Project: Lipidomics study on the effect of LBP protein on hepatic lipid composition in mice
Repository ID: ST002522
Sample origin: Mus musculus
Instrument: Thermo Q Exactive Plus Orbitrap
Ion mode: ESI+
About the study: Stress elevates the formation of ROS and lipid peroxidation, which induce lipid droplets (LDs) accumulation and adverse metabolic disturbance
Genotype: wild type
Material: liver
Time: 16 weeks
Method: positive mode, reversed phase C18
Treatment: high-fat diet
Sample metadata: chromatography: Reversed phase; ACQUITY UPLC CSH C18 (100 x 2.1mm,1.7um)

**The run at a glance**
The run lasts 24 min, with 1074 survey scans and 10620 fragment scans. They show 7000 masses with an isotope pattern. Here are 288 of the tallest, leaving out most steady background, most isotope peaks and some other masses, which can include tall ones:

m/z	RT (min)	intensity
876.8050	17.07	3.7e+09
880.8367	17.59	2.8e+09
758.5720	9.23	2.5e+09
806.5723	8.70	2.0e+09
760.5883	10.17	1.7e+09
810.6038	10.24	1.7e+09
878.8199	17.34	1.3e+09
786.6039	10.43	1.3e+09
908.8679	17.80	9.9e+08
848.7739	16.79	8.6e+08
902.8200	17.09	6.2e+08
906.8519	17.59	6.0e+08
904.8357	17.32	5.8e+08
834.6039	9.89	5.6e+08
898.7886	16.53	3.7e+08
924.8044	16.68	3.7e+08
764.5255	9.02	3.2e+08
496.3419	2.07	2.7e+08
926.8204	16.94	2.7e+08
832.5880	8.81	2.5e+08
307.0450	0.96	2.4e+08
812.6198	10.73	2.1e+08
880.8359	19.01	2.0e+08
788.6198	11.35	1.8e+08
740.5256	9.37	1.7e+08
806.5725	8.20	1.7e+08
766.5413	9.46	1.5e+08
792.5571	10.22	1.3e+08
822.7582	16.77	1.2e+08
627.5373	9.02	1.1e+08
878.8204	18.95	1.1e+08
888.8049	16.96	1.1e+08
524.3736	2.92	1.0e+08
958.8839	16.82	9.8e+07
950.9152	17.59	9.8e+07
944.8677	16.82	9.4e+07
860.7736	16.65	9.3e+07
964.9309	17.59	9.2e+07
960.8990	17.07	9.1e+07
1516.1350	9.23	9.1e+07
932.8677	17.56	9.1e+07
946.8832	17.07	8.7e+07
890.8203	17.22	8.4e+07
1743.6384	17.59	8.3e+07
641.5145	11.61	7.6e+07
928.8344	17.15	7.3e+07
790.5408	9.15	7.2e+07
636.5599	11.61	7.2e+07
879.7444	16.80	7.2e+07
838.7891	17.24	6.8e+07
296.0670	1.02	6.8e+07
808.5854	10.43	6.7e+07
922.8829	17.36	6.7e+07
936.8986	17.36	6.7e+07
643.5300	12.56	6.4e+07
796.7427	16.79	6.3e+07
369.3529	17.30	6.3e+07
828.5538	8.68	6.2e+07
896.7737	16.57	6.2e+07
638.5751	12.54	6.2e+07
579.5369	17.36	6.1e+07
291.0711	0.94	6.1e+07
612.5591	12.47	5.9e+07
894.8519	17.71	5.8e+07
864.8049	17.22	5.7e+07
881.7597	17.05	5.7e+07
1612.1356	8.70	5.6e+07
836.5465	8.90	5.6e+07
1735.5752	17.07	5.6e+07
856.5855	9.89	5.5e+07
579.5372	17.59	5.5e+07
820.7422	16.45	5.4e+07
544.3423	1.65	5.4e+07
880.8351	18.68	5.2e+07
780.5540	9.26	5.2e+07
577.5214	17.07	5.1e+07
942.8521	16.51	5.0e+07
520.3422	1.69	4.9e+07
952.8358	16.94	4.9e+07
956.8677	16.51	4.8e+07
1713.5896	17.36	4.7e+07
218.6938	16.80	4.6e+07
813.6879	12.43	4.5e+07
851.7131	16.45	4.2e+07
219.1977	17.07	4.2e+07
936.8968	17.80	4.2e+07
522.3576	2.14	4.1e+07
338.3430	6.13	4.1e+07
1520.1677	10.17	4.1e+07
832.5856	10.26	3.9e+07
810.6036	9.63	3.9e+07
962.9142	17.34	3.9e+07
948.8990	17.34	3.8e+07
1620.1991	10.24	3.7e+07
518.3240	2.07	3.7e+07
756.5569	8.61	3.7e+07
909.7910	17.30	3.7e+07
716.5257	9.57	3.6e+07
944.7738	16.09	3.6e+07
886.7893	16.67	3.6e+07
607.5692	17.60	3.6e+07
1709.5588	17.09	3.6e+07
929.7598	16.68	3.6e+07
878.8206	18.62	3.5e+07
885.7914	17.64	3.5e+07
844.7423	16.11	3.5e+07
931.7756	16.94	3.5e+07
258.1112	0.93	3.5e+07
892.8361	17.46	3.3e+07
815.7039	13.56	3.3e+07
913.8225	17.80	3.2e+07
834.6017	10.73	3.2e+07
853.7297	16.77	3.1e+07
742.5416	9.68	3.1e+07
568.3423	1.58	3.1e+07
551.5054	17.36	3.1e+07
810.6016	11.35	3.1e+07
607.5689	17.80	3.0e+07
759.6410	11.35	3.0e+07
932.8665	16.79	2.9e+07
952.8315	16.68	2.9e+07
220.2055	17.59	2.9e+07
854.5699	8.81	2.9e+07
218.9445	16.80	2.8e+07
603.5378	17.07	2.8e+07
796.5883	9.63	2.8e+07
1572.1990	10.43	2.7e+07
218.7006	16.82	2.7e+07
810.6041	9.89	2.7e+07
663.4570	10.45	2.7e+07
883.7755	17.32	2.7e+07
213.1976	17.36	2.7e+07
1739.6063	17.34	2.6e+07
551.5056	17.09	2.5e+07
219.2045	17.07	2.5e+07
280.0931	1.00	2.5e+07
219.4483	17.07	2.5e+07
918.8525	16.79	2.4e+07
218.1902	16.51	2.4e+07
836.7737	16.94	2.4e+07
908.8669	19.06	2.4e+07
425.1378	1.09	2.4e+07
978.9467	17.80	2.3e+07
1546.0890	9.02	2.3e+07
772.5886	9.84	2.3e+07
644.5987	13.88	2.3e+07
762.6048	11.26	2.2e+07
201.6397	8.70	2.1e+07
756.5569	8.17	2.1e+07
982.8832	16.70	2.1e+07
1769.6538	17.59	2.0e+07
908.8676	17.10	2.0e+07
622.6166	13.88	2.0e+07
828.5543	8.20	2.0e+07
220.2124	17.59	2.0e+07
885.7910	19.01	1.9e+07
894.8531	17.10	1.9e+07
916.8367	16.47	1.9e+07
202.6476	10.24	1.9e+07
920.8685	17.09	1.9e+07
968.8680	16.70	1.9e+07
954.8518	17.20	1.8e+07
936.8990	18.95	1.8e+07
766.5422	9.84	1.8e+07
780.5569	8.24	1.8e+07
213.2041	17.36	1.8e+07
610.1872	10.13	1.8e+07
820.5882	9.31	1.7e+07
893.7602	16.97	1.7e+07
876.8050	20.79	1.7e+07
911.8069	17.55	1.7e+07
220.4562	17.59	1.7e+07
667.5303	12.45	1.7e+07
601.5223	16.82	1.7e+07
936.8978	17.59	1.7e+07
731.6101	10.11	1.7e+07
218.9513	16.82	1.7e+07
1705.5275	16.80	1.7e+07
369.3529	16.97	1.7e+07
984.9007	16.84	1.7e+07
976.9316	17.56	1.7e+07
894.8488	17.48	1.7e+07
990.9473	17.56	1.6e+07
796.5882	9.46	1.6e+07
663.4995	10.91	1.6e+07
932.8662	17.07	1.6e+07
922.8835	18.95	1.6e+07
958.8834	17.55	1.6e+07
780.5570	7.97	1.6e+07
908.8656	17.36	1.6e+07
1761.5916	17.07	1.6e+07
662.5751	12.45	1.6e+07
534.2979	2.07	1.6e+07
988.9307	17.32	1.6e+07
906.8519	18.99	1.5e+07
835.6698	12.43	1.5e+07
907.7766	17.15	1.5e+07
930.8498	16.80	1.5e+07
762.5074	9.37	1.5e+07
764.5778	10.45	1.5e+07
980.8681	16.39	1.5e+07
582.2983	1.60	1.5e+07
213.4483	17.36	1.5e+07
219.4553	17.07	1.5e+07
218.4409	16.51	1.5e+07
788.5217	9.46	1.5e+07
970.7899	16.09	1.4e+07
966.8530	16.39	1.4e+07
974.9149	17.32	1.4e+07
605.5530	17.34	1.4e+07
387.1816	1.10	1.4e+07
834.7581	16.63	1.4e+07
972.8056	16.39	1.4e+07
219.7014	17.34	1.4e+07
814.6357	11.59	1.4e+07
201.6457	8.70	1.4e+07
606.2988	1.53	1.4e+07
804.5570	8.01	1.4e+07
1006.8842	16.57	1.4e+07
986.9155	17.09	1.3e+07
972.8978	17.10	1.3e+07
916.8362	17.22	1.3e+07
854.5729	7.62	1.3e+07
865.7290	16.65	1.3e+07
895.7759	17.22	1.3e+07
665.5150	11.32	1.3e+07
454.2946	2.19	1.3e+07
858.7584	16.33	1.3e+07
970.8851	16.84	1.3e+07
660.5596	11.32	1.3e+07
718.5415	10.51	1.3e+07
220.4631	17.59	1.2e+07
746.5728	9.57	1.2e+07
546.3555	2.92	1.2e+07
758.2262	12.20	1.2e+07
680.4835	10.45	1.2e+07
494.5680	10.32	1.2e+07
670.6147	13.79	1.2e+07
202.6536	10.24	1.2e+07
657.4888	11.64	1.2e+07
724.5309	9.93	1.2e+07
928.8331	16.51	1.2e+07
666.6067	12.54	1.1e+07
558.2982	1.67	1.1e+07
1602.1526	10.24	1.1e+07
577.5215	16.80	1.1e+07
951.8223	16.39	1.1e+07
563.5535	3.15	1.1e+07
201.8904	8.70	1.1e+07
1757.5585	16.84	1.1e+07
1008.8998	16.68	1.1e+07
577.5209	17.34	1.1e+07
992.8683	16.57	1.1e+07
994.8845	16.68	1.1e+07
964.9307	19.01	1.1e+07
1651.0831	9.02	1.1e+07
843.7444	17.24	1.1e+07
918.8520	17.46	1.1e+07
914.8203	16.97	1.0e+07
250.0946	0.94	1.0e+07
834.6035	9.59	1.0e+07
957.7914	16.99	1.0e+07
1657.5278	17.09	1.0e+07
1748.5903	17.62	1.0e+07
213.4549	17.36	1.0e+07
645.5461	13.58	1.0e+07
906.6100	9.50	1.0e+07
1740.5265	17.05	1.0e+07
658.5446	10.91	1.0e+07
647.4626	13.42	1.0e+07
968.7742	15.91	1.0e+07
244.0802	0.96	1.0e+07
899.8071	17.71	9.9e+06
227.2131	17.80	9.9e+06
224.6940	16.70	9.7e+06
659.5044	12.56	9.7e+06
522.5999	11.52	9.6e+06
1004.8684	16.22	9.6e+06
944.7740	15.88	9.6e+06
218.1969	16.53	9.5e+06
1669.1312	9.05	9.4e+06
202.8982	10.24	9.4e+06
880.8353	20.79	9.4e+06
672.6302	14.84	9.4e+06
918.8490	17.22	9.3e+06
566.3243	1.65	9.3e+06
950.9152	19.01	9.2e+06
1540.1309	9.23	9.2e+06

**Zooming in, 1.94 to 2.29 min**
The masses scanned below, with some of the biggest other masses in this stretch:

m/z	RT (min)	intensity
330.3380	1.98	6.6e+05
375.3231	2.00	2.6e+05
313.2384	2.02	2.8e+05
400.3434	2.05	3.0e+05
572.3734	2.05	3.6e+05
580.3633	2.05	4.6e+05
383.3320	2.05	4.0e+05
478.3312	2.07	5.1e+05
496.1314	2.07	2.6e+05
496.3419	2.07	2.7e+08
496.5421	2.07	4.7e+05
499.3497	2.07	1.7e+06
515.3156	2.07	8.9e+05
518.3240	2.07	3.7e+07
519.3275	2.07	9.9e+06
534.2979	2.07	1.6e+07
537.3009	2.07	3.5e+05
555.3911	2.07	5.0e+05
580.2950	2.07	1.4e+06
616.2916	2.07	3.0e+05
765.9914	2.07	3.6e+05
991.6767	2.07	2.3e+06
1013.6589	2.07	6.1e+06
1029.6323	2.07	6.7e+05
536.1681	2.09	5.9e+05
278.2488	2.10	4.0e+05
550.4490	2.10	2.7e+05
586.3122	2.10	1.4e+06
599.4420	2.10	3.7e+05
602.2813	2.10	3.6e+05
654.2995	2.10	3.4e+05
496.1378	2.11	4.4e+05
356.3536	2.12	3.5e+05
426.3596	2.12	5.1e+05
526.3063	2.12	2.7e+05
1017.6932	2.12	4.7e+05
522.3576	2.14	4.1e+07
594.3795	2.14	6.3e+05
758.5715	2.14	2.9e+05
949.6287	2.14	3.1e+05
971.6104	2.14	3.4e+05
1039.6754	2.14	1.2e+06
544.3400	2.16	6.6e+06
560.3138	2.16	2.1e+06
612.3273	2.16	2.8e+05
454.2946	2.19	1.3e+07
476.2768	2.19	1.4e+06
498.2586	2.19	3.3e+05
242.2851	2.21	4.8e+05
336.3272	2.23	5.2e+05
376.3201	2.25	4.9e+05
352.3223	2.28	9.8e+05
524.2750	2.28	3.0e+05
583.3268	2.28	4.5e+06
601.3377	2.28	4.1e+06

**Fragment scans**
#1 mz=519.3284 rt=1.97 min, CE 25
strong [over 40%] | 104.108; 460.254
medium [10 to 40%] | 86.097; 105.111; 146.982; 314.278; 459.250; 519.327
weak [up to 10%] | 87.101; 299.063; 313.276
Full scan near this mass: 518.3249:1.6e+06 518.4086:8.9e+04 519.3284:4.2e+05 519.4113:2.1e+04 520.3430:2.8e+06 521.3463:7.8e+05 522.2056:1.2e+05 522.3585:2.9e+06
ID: Ion formula C24H50NNaO7P+; adduct and structure open. The selected precursor is its M+1 isotope peak.

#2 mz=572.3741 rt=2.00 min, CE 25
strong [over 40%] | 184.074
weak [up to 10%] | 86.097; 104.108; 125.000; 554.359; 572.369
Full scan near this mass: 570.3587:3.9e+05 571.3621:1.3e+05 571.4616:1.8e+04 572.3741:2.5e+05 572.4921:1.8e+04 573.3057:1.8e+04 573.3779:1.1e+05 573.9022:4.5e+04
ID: Lipid: LPC 22:4 (C30H54NO7P, [M+H]+). Double-bond position and branching are not determined.
Peak assignments: 572.369: C30H55NO7P+ precursor | 184.074: C5H15NO4P+ | 104.108: C5H14NO+ | 86.097: C5H12N+

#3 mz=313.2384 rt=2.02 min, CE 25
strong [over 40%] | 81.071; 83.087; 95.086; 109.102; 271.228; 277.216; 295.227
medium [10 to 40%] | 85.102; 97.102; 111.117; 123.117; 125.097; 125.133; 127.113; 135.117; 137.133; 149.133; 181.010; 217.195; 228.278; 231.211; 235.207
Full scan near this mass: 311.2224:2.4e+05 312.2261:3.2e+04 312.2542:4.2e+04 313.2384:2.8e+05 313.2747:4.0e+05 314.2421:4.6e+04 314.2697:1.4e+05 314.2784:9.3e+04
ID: Ion formula C18H33O4+; adduct and structure open. (p = 0.98) The spectrum may be mixed.
Peak assignments: 235.207: C16H27O+ | 149.133: C11H17+ | 137.133: C10H17+ | 135.117: C10H15+ | 127.113: C8H15O+ | 125.133: C9H17+ | 125.097: C8H13O+ | 123.117: C9H15+ | 111.117: C8H15+ | 109.102: C8H13+ | 97.102: C7H13+ | 95.086: C7H11+ | 85.102: C6H13+ | 83.087: C6H11+ | 81.071: C6H9+

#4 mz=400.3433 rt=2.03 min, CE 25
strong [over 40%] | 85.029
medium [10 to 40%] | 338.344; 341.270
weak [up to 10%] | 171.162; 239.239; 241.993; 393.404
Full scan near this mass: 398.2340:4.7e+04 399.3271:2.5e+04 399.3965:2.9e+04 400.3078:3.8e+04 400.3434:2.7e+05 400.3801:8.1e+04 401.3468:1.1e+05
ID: Ion formula C23H46NO4+; adduct and structure open. (p = 1.00). Class: Fatty Acyls.
Peak assignments: 338.344: C22H44NO+ | 239.239: C16H31O+ | 85.029: C4H5O2+

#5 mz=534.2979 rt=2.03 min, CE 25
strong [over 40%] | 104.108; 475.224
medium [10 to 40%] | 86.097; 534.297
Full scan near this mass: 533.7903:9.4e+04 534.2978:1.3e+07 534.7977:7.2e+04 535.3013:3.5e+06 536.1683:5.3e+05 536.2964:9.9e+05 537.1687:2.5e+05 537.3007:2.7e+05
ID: Likely the lipid LPC 16:0 (C24H50NO7P, [M+K]+). (p = 0.82).
Peak assignments: 534.297: C24H50KNO7P+ precursor | 104.108: C5H14NO+ | 86.097: C5H12N+

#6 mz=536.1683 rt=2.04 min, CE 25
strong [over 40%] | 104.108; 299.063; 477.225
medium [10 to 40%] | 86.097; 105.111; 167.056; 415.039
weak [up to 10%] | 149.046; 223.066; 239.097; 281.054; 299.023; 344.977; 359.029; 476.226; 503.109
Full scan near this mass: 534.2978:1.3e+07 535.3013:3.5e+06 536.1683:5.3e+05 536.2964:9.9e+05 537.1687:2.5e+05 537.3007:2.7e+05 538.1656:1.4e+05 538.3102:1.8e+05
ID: Reads as siloxane background ion. A better scan would help confirm this. (p = 0.93) The spectrum may be mixed.

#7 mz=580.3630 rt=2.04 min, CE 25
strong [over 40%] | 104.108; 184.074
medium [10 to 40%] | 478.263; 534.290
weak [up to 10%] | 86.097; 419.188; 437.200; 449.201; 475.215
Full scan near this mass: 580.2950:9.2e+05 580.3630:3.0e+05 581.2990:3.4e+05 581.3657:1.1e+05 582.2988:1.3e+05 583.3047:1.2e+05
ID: Ion C28H55NO9P+, likely [M+H]+ of C28H54NO9P; structure open. (p = 0.87) Class: Glycerophospholipids. A better scan would help confirm this. The spectrum may be mixed.
Peak assignments: 184.074: C5H15NO4P+ | 104.108: C5H14NO+ | 86.097: C5H12N+

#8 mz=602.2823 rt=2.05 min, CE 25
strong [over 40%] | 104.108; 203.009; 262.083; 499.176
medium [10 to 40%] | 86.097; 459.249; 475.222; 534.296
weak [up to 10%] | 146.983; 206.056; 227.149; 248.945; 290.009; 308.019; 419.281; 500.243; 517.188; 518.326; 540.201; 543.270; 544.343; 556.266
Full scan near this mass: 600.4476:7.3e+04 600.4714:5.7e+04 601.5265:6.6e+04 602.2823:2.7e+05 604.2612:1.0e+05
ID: By mass alone: 104.108 C5H14NO+, 86.097 C5H12N+. Possible markers: 104.108 (choline). No formula scored well. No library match.

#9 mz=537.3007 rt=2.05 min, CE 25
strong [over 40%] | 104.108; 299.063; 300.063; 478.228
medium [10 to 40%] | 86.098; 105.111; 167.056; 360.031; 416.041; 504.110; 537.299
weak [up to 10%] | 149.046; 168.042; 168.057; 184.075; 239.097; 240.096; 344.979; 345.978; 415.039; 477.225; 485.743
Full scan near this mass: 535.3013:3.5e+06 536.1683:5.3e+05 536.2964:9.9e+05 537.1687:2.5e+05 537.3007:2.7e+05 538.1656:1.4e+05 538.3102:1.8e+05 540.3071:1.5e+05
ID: Neutral losses: C3H9N to 478.228. By mass alone: 104.108 C5H14NO+, 86.098 C5H12N+. Possible markers: 104.108 (choline). No formula scored well. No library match.

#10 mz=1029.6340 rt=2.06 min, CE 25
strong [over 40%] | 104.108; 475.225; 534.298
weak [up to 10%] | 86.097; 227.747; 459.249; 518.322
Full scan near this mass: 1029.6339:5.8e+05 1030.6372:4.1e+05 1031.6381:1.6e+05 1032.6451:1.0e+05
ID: Comes out with scan 5, and together they fit one molecule, C24H50NO7P, as [M+K]+ there and [2M+K]+ here. So this ion is probably C48H100KN2O14P2+.
Peak assignments: 104.108: C5H14NO+ | 86.097: C5H12N+

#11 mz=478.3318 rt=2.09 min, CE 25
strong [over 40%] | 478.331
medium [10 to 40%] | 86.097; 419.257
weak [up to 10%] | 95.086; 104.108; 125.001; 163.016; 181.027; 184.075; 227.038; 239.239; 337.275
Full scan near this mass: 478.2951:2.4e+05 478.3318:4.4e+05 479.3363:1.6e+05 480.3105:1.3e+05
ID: Ion formula C24H49NO6P+; adduct and structure open. (p = 0.98). Class: Glycerophospholipids.
Peak assignments: 478.331: C24H49NO6P+ precursor | 184.075: C5H15NO4P+ | 181.027: C5H10O5P+ | 163.016: C5H8O4P+ | 125.001: C2H6O4P+ | 86.097: C5H12N+

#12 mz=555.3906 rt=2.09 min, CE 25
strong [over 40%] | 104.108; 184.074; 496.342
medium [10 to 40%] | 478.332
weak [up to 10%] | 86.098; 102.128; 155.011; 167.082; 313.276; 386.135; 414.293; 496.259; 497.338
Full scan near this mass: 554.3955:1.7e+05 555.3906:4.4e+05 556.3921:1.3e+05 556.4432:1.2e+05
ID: By mass alone: 104.108 C5H14NO+. Possible markers: 104.108 (choline). Formula candidates: C25H56N4O7P+ 0.36. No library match.

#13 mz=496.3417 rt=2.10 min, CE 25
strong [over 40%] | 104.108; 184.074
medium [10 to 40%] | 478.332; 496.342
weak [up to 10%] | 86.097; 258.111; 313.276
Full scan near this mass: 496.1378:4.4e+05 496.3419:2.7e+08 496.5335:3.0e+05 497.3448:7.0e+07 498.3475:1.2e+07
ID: Comes out with scan 5, and the two masses fit one molecule, C24H50NO7P, as [M+K]+ there and [M+H]+ here. LPC 16:0, C24H50NO7P, [M+H]+; lysophosphatidylcholine by its class-specific fragments. Branching and the place of the chain on the backbone are not determined.
Peak assignments: 496.342: C24H51NO7P+ precursor | 478.332: C24H49NO6P+ | 184.074: C5H15NO4P+ | 104.108: C5H14NO+ | 86.097: C5H12N+

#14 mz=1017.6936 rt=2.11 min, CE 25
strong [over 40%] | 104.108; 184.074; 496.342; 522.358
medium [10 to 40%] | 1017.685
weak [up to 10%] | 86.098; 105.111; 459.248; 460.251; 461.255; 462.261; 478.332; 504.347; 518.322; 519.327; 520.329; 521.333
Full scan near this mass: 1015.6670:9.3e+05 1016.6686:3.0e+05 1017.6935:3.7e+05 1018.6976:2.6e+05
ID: By mass alone: 104.108 C5H14NO+, 86.098 C5H12N+. Possible markers: 104.108 (choline). No formula scored well. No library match.

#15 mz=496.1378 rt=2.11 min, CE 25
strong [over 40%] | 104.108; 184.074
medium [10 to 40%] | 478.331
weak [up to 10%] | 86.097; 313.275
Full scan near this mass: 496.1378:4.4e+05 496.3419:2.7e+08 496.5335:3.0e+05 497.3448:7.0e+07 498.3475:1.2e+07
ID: By mass alone: 104.108 C5H14NO+, 86.097 C5H12N+. Possible markers: 104.108 (choline). Formula candidates: C22H27NO10P+ 0.25; C27H23NNaO7+ 0.21. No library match. The spectrum may be mixed.

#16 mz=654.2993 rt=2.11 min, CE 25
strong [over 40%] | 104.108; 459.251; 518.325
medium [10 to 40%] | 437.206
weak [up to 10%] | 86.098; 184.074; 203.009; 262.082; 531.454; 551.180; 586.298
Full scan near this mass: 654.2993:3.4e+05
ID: By mass alone: 104.108 C5H14NO+, 86.098 C5H12N+. Possible markers: 104.108 (choline). No formula scored well. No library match.

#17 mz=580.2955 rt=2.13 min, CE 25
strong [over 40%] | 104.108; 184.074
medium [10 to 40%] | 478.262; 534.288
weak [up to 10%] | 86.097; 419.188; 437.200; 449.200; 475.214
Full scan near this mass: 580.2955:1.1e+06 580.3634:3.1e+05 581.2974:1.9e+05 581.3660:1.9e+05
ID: By mass alone: 104.108 C5H14NO+, 86.097 C5H12N+. Possible markers: 104.108 (choline). No formula scored well. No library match.

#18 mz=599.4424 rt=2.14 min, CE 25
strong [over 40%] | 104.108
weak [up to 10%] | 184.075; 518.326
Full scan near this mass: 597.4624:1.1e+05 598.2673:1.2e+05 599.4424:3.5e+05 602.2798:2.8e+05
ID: Best ion formula, uncertain: C29H64N2O8P+. (p = 0.65).
Peak assignments: 184.075: C5H15NO4P+ | 104.108: C5H14NO+
Ranked candidates for C29H60NO8P [M+NH4]+: 0.17 CCCCCCCCCCCCCCCCOCC(COP(=O)([O-])OCC[N+](C)(C)C)OCCCCC(=O)O | 0.07 CCCCCCCCCCCCCCCCC(O)C(COP(=O)([O-])OCC[N+](C)(C)C)OCCCCC(=O)O | 0.03 CCCCCCCCCCCCCCCCCCCCC(=O)OCC(COP(=O)([O-])OCC[N+](C)(C)C)OO (in silico) | 0.73 none of these

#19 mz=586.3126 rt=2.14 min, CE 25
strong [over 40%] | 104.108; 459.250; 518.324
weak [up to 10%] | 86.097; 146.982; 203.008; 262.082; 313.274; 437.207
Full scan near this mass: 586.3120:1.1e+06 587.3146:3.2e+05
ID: By mass alone: 104.108 C5H14NO+, 86.097 C5H12N+. Possible markers: 104.108 (choline). No formula scored well. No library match.

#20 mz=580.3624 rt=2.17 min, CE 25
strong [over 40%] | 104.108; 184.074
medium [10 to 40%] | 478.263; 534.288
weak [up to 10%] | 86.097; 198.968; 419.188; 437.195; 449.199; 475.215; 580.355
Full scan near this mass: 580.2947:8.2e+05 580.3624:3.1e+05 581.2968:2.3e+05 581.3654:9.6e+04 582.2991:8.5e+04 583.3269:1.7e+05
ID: Ion C28H55NO9P+, likely [M+H]+ of C28H54NO9P; structure open. A better scan would help confirm this. (p = 0.87) The spectrum may be mixed.
Peak assignments: 184.074: C5H15NO4P+ | 104.108: C5H14NO+ | 86.097: C5H12N+

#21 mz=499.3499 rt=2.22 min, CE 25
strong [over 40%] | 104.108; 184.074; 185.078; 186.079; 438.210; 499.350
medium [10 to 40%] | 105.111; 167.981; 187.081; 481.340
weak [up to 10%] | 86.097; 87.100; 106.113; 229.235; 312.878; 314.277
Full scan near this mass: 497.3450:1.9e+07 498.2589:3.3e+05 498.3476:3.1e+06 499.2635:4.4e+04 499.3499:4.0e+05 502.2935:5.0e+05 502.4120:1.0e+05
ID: Neutral losses: H2O to 481.340. By mass alone: 104.108 C5H14NO+, 86.097 C5H12N+. Possible markers: 104.108 (choline). No formula scored well. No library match.

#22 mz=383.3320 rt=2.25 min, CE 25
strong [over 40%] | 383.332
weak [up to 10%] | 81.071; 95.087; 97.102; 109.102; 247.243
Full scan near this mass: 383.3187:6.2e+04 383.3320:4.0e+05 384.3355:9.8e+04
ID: Tentatively 3,5-cholestadien-7-one, CC(C)CCCC(C)C1CCC2C3C(=O)C=C4C=CCCC4(C)C3CCC12C or a related isomer (C27H42O, [M+H]+). (p = 0.51).
Peak assignments: 383.332: C27H43O+ precursor | 109.102: C8H13+ | 97.102: C7H13+ | 95.087: C7H11+ | 81.071: C6H9+
Ranked candidates for C27H42O [M+H]+: 0.40 3,5-cholestadien-7-one, CC(C)CCCC(C)C1CCC2C3C(=O)C=C4C=CCCC4(C)C3CCC12C | 0.09 CC(C)CCCC(C)C1CCC2C3C(C=O)=C4C=CCCC4(C)C3CCC12C | 0.51 none of these

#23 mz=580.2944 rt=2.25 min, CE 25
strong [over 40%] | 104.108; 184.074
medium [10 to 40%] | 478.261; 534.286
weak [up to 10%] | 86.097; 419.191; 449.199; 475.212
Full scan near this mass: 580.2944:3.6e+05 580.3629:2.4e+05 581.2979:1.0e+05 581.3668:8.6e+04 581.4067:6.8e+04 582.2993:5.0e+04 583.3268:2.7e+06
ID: By mass alone: 104.108 C5H14NO+, 86.097 C5H12N+. Possible markers: 104.108 (choline). No formula scored well. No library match.

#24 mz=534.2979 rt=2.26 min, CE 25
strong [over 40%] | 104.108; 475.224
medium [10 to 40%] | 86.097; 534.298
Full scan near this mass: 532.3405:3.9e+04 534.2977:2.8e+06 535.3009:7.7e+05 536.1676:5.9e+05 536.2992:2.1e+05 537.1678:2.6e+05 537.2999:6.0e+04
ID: Likely the lipid LPC 16:0 (C24H50NO7P, [M+K]+). (p = 0.82).
Peak assignments: 534.298: C24H50KNO7P+ precursor | 104.108: C5H14NO+ | 86.097: C5H12N+

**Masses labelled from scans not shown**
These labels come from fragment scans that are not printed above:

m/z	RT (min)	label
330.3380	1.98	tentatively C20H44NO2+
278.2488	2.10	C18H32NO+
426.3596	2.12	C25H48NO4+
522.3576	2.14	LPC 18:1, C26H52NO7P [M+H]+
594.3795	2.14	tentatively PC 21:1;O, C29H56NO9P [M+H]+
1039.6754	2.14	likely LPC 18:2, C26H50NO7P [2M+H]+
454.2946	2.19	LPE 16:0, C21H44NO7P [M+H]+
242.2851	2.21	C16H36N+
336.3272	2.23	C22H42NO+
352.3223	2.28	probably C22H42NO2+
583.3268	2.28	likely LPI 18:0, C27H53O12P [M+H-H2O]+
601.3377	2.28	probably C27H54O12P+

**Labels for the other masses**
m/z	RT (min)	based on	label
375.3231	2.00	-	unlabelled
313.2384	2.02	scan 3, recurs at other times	C18H33O4+ (the spectrum may be mixed) (perhaps background, or a peak's tail)
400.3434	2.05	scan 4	C23H46NO4+
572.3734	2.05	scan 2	LPC 22:4, C30H54NO7P [M+H]+
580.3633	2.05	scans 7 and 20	probably C28H54NO9P [M+H]+ (the spectrum may be mixed)
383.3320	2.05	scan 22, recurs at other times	tentatively 3,5-cholestadien-7-one or an isomer, C27H42O [M+H]+ (perhaps background, or a peak's tail)
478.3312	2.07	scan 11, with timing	C24H49NO6P+, probably an in-source fragment of the molecule that gives 496.3419 (LPC 16:0)
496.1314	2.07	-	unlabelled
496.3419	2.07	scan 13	LPC 16:0, C24H50NO7P [M+H]+
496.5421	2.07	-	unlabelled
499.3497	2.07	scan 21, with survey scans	probably an isotope peak of 496.3419
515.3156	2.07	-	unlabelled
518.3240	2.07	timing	probably [M+Na]+ of the molecule that gives 496.3419 (LPC 16:0)
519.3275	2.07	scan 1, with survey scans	probably an isotope peak of 518.3240
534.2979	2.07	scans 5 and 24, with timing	probably [M+K]+ of the molecule that gives 496.3419 (LPC 16:0)
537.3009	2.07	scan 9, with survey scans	probably an isotope peak of 534.2979
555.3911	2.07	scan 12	unlabelled
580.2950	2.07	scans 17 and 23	unlabelled
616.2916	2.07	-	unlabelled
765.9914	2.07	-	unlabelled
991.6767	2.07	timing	probably [2M+H]+ of the molecule that gives 496.3419 (LPC 16:0)
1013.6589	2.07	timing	probably [2M+Na]+ of the molecule that gives 496.3419 (LPC 16:0)
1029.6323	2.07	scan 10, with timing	probably [2M+K]+ of the molecule that gives 496.3419 (LPC 16:0)
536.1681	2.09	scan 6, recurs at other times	probably a siloxane background ion (perhaps background, or a peak's tail)
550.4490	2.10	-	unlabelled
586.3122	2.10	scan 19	unlabelled
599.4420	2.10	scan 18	tentatively C29H64N2O8P+
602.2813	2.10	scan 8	unlabelled
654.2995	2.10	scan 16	unlabelled
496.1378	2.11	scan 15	unlabelled
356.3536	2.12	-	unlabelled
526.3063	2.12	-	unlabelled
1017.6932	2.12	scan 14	unlabelled
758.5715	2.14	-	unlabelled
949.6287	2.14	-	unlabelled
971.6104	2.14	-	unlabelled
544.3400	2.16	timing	probably [M+Na]+ of the molecule that gives 522.3576 (LPC 18:1)
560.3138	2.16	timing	probably [M+K]+ of the molecule that gives 522.3576 (LPC 18:1)
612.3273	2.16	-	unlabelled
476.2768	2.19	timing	probably [M+Na]+ of the molecule that gives 454.2946 (LPE 16:0)
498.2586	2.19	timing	probably [M+2Na-H]+ of the molecule that gives 454.2946 (LPE 16:0)
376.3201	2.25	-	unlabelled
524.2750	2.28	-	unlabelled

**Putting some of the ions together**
- At 2.07 min, 7 masses probably come from one molecule, LPC 16:0 (C24H50NO7P): 496.3419 [M+H]+, 518.3240 [M+Na]+, 534.2979 [M+K]+, 991.6767 [2M+H]+, 1013.6589 [2M+Na]+, 1029.6323 [2M+K]+ and 478.3312 fragment.
- At 2.14 min, 3 masses probably come from one molecule, LPC 18:1 (C26H52NO7P): 522.3576 [M+H]+, 544.3400 [M+Na]+ and 560.3138 [M+K]+.
- At 2.19 min, 3 masses probably come from one molecule, LPE 16:0 (C21H44NO7P): 454.2946 [M+H]+, 476.2768 [M+Na]+ and 498.2586 [M+2Na-H]+.